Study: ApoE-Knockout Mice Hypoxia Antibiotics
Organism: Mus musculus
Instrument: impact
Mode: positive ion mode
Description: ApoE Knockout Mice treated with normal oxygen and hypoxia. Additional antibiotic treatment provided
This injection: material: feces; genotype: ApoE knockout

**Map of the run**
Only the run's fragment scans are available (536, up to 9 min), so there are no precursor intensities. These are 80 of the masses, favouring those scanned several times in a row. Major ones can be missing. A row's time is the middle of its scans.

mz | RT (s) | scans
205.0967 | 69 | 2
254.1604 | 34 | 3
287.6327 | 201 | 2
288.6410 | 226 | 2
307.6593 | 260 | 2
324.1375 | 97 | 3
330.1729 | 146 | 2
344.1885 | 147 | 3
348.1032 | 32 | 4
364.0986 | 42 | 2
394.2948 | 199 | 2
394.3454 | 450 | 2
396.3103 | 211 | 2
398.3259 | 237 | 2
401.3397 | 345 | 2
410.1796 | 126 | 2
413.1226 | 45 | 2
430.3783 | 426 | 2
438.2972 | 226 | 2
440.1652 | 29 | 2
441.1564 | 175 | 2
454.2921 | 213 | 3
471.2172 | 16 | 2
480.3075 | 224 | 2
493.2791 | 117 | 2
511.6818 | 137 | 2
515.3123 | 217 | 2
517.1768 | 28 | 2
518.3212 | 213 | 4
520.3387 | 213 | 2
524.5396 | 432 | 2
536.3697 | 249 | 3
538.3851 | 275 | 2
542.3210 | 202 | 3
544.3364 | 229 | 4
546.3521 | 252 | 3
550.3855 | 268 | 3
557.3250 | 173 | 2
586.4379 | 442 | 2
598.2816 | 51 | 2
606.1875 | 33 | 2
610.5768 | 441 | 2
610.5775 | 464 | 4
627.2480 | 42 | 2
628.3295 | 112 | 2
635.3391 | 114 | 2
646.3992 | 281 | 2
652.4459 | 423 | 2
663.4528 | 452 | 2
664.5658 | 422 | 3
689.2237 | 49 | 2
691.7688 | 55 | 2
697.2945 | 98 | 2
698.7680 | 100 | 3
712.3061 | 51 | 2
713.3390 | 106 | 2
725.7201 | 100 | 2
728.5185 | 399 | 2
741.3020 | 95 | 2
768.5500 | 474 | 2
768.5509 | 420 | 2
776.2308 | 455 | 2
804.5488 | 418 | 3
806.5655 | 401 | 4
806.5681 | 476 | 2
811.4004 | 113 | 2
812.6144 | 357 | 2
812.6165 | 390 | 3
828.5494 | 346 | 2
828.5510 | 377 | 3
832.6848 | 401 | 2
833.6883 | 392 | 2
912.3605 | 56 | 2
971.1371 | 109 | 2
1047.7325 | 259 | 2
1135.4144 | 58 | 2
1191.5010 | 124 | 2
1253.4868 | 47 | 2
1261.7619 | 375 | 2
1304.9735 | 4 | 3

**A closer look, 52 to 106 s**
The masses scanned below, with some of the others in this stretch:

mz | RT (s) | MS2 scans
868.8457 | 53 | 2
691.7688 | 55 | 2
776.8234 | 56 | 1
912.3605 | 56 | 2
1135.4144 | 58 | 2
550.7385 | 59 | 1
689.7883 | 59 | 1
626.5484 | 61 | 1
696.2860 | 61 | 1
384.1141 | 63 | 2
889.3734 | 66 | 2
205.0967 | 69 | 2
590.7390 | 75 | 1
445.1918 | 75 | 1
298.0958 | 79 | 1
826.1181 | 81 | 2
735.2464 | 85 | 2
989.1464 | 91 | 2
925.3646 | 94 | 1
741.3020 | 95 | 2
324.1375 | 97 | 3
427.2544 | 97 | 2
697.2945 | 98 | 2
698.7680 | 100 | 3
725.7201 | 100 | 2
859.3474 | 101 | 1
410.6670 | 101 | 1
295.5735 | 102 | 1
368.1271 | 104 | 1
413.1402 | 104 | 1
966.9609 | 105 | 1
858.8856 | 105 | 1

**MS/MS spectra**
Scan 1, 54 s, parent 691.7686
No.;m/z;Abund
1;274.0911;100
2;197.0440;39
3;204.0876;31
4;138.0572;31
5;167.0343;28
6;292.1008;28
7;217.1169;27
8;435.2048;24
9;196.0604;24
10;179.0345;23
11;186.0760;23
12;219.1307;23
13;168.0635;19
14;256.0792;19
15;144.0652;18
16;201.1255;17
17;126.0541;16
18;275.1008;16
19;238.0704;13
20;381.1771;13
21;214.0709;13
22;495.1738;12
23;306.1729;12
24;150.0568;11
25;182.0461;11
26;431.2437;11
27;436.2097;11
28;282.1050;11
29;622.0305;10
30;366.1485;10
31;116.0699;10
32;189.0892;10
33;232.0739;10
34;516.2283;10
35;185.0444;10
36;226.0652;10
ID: Fragments with one fitting formula: 144.0652 C6H10NO3+, 116.0699 C5H10NO2+. No formula scored well. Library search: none.

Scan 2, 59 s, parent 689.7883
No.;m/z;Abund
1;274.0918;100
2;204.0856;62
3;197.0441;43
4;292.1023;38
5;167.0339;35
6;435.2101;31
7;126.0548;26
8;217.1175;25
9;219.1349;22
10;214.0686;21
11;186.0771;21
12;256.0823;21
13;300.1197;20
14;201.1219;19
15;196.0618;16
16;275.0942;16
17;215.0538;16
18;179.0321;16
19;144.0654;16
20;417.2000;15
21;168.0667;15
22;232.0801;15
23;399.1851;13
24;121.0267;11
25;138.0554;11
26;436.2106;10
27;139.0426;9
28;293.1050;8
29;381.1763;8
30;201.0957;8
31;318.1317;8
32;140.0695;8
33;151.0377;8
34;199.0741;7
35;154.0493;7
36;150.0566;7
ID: Fragments with one fitting formula: 144.0654 C6H10NO3+, 138.0554 C7H8NO2+. No formula scored well. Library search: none.

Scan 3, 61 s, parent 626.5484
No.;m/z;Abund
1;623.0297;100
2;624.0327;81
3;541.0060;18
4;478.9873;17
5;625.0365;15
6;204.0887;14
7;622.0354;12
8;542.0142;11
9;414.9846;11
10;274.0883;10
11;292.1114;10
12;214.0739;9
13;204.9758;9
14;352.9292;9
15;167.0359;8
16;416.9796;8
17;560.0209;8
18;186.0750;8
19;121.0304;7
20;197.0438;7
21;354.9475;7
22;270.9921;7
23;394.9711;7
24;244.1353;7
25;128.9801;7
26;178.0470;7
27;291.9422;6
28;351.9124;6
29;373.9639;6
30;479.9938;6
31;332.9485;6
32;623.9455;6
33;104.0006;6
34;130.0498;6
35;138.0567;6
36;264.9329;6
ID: Fragments with one fitting formula: 130.0498 C5H8NO3+. No formula scored well. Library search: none.

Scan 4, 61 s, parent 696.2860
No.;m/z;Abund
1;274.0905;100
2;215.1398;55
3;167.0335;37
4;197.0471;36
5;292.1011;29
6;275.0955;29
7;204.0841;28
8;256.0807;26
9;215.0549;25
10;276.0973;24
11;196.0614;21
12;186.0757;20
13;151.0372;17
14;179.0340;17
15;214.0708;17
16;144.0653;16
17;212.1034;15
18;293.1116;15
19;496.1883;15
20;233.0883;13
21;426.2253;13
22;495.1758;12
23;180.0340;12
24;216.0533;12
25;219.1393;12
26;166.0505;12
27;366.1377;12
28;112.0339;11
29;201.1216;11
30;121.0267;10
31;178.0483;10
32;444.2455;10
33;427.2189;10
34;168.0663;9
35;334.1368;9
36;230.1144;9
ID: Fragments with one fitting formula: 144.0653 C6H10NO3+. No formula scored well. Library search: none.

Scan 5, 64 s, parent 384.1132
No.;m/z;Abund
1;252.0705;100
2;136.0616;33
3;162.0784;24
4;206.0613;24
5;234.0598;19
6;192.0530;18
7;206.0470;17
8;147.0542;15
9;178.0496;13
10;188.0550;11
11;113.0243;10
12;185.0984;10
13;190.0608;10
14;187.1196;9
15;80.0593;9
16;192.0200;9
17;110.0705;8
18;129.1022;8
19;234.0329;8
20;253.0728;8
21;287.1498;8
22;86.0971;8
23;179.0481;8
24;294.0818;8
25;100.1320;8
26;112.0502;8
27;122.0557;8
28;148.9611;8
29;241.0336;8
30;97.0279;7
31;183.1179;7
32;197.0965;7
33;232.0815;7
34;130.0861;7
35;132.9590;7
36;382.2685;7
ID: Likely S-N6-succinyladenosine, O=C(O)CC(Nc1ncnc2c1ncn2C1OC(CO)C(O)C1O)C(=O)O (C14H17N5O8, [M+H]+). Estimated probability 0.89. Class: Purine nucleosides.
Ranked candidates for C14H17N5O8 [M+H]+: S-N6-succinyladenosine, O=C(O)CC(Nc1ncnc2c1ncn2C1OC(CO)C(O)C1O)C(=O)O: 0.89; none of these: 0.11
Peaks: m/z 294.0818 C11H12N5O5+ loss of C3H6O3; m/z 252.0705 C8H14NO8+; m/z 234.0598 C8H12NO7+; m/z 192.0530 C9H8N2O3+•; m/z 190.0608 C9H8N3O2+; m/z 188.0550 C7H10NO5+; m/z 178.0496 C9H8NO3+; m/z 162.0784 C9H10N2O+•; m/z 147.0542 C8H7N2O+; m/z 136.0616 C5H6N5+ protonated adenine; m/z 130.0861 C6H12NO2+; m/z 129.1022 C6H13N2O+; m/z 112.0502 C4H6N3O+; m/z 110.0705 C5H8N3+; m/z 97.0279 C5H5O2+; m/z 86.0971 C5H12N+

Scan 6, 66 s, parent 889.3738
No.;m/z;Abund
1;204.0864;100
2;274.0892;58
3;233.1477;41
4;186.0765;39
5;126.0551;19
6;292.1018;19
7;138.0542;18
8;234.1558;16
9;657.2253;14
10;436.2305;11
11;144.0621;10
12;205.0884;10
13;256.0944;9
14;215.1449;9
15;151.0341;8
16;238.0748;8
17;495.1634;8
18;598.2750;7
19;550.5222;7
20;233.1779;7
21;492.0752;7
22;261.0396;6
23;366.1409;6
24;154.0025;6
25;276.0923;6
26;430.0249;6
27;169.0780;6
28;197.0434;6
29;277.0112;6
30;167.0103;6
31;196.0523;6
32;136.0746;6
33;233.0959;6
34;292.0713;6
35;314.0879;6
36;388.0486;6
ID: Best ion formula, uncertain: C35H61N4O22+. Estimated probability 0.71.
Peaks: m/z 657.2253 C26H41O19+; m/z 495.1634 C15H31N2O16+; m/z 492.0752 C9H22N3O20+; m/z 430.0249 C15H12NO14+; m/z 314.0879 C13H16NO8+; m/z 292.1018 C11H18NO8+; m/z 292.0713 C16H10N3O3+; m/z 233.1477 C10H21N2O4+; m/z 233.0959 C17H13O+; m/z 204.0864 C8H14NO5+; m/z 197.0434 C9H9O5+; m/z 186.0765 C8H12NO4+; m/z 151.0341 C3H7N2O5+; m/z 138.0542 C7H8NO2+; m/z 136.0746 C8H10NO+; m/z 126.0551 C6H8NO2+

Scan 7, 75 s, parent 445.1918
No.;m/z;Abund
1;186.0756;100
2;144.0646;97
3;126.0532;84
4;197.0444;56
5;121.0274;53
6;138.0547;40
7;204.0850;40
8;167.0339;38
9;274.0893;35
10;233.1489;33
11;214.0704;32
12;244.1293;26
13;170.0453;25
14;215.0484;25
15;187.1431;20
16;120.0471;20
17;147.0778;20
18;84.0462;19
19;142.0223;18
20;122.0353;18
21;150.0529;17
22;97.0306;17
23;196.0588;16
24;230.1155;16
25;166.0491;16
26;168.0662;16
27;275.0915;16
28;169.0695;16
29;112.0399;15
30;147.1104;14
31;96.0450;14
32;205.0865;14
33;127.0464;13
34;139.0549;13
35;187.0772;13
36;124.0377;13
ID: Fragments with one fitting formula: 168.0662 C8H10NO3+, 144.0646 C6H10NO3+, 139.0549 C11H7+, 112.0399 C5H6NO2+, 96.0450 C5H6NO+. No formula scored well. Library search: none.

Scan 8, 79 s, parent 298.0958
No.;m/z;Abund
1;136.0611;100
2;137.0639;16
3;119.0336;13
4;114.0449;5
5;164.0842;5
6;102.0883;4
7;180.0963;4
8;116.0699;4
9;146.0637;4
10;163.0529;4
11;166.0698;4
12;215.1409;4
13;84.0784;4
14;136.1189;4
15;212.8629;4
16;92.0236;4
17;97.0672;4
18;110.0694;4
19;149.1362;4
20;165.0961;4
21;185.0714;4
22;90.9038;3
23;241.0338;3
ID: Tentatively 5'-methylthioadenosine, CSCC1OC(n2cnc3c(N)ncnc32)C(O)C1O or a related isomer (C11H15N5O3S, [M+H]+). This scan alone may not settle the call. Estimated probability 0.51.
Ranked candidates for C11H15N5O3S [M+H]+: 5'-methylthioadenosine, CSCC1OC(n2cnc3c(N)ncnc32)C(O)C1O: 0.16; CSC1C(O)C(CO)OC1n1cnc2c(N)ncnc21: 0.04; none of these: 0.80
Peaks: m/z 146.0637 C6H12NOS+; m/z 136.0611 C5H6N5+; m/z 116.0699 C5H10NO2+

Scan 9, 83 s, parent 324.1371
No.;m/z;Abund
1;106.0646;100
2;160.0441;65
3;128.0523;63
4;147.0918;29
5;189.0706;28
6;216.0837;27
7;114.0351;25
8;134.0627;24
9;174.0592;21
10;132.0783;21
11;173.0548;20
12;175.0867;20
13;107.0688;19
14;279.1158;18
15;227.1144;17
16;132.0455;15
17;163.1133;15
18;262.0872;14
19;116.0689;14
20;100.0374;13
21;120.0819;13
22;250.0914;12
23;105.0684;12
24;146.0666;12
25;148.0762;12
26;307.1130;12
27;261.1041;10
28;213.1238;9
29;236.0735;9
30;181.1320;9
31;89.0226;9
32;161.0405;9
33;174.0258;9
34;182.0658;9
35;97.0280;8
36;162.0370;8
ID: Likely CC1(C)SC(CNC(=O)C(N)c2ccccc2)NC1C(=O)O (C15H21N3O3S, [M+H]+). Estimated probability 0.75.
Ranked candidates for C15H21N3O3S [M+H]+: CC1(C)SC(CNC(=O)C(N)c2ccccc2)NC1C(=O)O: 0.75; none of these: 0.25
Peaks: m/z 279.1158 C14H19N2O2S+ loss of CH3NO; m/z 261.1041 C14H17N2OS+ loss of CH5NO2; m/z 236.0735 C12H14NO2S+ loss of C3H8N2O; m/z 216.0837 C13H14NS+; m/z 213.1238 C10H17N2O3+; m/z 175.0867 C10H11N2O+; m/z 162.0370 C9H8NS+; m/z 148.0762 C9H10NO+; m/z 147.0918 C9H11N2+; m/z 134.0627 C5H12NOS+; m/z 128.0523 C6H10NS+; m/z 106.0646 C7H8N+ from *C(N)c1ccccc1; m/z 97.0280 C5H5O2+; m/z 89.0226 C3H5O3+

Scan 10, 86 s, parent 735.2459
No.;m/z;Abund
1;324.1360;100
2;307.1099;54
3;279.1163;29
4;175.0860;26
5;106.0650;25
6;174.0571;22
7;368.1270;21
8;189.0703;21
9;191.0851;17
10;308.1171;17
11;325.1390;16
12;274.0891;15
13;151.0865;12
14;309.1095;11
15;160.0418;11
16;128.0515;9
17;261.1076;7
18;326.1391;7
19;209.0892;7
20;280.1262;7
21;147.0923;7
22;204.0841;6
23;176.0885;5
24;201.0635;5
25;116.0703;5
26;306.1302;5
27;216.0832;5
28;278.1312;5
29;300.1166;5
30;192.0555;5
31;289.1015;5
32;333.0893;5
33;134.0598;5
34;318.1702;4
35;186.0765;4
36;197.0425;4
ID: Best ion formula, uncertain: C32H43N6O10S2+. Estimated probability 0.89. Class: Carboxylic acids and derivatives.
Peaks: m/z 278.1312 C14H20N3OS+; m/z 209.0892 C6H17N4S2+; m/z 204.0841 C12H14NS+; m/z 189.0703 C15H9+; m/z 175.0860 C10H11N2O+; m/z 174.0571 C7H12NO2S+; m/z 160.0418 C6H10NO2S+; m/z 151.0865 C8H11N2O+; m/z 147.0923 C9H11N2+; m/z 134.0598 C8H8NO+; m/z 116.0703 C5H10NO2+; m/z 106.0650 C7H8N+

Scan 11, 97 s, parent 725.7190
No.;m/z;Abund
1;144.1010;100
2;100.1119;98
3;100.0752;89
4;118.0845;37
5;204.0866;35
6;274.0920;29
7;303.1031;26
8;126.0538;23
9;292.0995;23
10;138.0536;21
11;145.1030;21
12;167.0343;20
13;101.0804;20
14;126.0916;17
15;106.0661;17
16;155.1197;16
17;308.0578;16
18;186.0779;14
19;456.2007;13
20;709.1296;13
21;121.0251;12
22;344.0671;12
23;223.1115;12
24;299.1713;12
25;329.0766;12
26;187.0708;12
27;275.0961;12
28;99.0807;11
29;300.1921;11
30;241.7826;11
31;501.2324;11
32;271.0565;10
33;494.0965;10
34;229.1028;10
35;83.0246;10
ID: Fragments with one fitting formula: 126.0916 C7H12NO+, 100.1119 C6H14N+, 99.0807 C6H11O+, 83.0246 C3H3N2O+. No formula scored well. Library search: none.

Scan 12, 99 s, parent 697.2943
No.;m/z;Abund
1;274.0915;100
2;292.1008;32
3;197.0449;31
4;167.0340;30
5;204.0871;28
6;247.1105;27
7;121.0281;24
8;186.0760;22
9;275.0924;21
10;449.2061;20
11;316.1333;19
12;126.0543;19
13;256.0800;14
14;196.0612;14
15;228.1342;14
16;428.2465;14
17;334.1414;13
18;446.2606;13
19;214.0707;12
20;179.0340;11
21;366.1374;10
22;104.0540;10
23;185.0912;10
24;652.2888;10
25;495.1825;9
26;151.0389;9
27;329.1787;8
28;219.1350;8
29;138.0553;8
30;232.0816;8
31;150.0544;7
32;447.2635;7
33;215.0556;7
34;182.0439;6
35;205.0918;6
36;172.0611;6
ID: Fragments with one fitting formula: 138.0553 C7H8NO2+. No formula scored well. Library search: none.

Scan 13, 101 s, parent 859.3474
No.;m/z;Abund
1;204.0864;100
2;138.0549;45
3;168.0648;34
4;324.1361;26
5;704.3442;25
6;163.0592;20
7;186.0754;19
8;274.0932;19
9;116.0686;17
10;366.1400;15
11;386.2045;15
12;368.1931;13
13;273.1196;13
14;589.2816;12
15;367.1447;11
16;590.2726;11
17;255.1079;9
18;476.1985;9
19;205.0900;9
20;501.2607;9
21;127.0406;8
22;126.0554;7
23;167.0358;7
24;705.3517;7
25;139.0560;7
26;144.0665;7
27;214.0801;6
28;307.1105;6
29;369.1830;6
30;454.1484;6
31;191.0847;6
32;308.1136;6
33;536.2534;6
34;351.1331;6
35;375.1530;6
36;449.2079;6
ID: Fragments with one fitting formula: 138.0549 C7H8NO2+, 126.0554 C6H8NO2+. No formula scored well. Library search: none.

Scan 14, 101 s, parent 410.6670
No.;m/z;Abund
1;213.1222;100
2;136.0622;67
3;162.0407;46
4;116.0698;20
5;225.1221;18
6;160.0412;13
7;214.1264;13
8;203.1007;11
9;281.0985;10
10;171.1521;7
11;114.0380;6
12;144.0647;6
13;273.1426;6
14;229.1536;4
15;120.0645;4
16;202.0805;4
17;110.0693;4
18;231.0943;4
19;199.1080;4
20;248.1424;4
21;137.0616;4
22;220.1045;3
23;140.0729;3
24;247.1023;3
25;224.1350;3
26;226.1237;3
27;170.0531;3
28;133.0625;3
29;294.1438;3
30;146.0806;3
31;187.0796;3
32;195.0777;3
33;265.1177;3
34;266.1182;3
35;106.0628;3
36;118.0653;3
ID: Fragments with one fitting formula: 144.0647 C6H10NO3+, 116.0698 C5H10NO2+. No formula scored well. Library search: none.

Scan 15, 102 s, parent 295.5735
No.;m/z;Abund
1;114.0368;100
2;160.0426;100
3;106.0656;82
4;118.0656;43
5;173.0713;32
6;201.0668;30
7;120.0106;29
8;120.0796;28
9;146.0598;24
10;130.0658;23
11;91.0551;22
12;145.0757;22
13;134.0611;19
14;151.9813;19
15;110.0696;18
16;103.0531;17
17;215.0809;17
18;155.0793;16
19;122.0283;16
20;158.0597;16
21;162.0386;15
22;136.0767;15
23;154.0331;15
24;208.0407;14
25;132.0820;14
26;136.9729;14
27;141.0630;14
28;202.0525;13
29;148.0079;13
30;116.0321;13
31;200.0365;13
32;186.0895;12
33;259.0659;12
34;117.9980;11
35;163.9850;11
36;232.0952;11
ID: No formula scored well. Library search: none.

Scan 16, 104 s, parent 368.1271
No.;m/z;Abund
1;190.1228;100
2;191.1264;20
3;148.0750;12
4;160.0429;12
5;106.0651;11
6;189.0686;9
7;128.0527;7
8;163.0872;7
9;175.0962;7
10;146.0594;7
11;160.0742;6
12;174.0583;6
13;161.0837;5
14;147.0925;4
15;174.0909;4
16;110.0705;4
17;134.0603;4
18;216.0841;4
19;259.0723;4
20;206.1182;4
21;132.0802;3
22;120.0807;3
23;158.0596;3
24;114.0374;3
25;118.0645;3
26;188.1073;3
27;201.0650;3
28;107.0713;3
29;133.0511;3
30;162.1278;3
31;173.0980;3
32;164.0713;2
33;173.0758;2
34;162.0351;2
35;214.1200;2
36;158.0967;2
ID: Best ion formula, uncertain: C16H22N3O5S+. Estimated probability 0.68.
Ranked candidates for C16H21N3O5S [M+H]+: CC1(C)SC(C(NC(=O)C(N)c2ccccc2)C(=O)O)NC1C(=O)O: 0.39; CC1(C)SC(C(NC(=O)C(N)c2ccccc2)C2OO2)NC1C(=O)O: 0.03; CC(C)(S)C(N=CC(NC(=O)C(N)c1ccccc1)C(=O)O)C(=O)O (in silico): 0.03; none of these: 0.55
Peaks: m/z 190.1228 C12H16NO+; m/z 175.0962 C8H15O4+; m/z 174.0909 C11H12NO+; m/z 174.0583 C7H12NO2S+; m/z 163.0872 C9H11N2O+; m/z 160.0429 C6H10NO2S+; m/z 148.0750 C9H10NO+; m/z 146.0594 C9H8NO+; m/z 128.0527 C6H10NS+; m/z 110.0705 C5H8N3+; m/z 106.0651 C7H8N+

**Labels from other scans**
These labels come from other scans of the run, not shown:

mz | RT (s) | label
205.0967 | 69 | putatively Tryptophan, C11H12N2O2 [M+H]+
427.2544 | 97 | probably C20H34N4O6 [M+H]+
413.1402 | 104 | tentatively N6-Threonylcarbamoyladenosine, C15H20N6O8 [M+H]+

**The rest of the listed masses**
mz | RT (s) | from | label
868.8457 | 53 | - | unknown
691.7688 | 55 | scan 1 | unknown
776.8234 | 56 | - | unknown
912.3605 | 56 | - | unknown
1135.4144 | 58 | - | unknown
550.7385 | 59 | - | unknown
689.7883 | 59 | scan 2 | unknown
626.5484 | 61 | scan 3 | unknown
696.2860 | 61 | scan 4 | unknown
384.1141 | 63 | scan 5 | likely S-N6-succinyladenosine, C14H17N5O8 [M+H]+
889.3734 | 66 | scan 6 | tentatively C35H61N4O22+
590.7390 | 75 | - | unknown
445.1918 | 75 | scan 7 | unknown
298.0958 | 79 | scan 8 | tentatively 5'-methylthioadenosine or an isomer, C11H15N5O3S [M+H]+
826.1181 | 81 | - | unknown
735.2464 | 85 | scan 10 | tentatively C32H43N6O10S2+
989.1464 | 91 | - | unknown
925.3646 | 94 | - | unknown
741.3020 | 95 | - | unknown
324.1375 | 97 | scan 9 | likely CC1(C)SC(CNC(=O)C(N)c2ccccc2)NC1C(=O)O, C15H21N3O3S [M+H]+
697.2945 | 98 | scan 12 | unknown
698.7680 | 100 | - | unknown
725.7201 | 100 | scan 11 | unknown
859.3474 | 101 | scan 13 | unknown
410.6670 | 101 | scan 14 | unknown
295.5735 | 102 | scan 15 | unknown
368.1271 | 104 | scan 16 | tentatively C16H22N3O5S+
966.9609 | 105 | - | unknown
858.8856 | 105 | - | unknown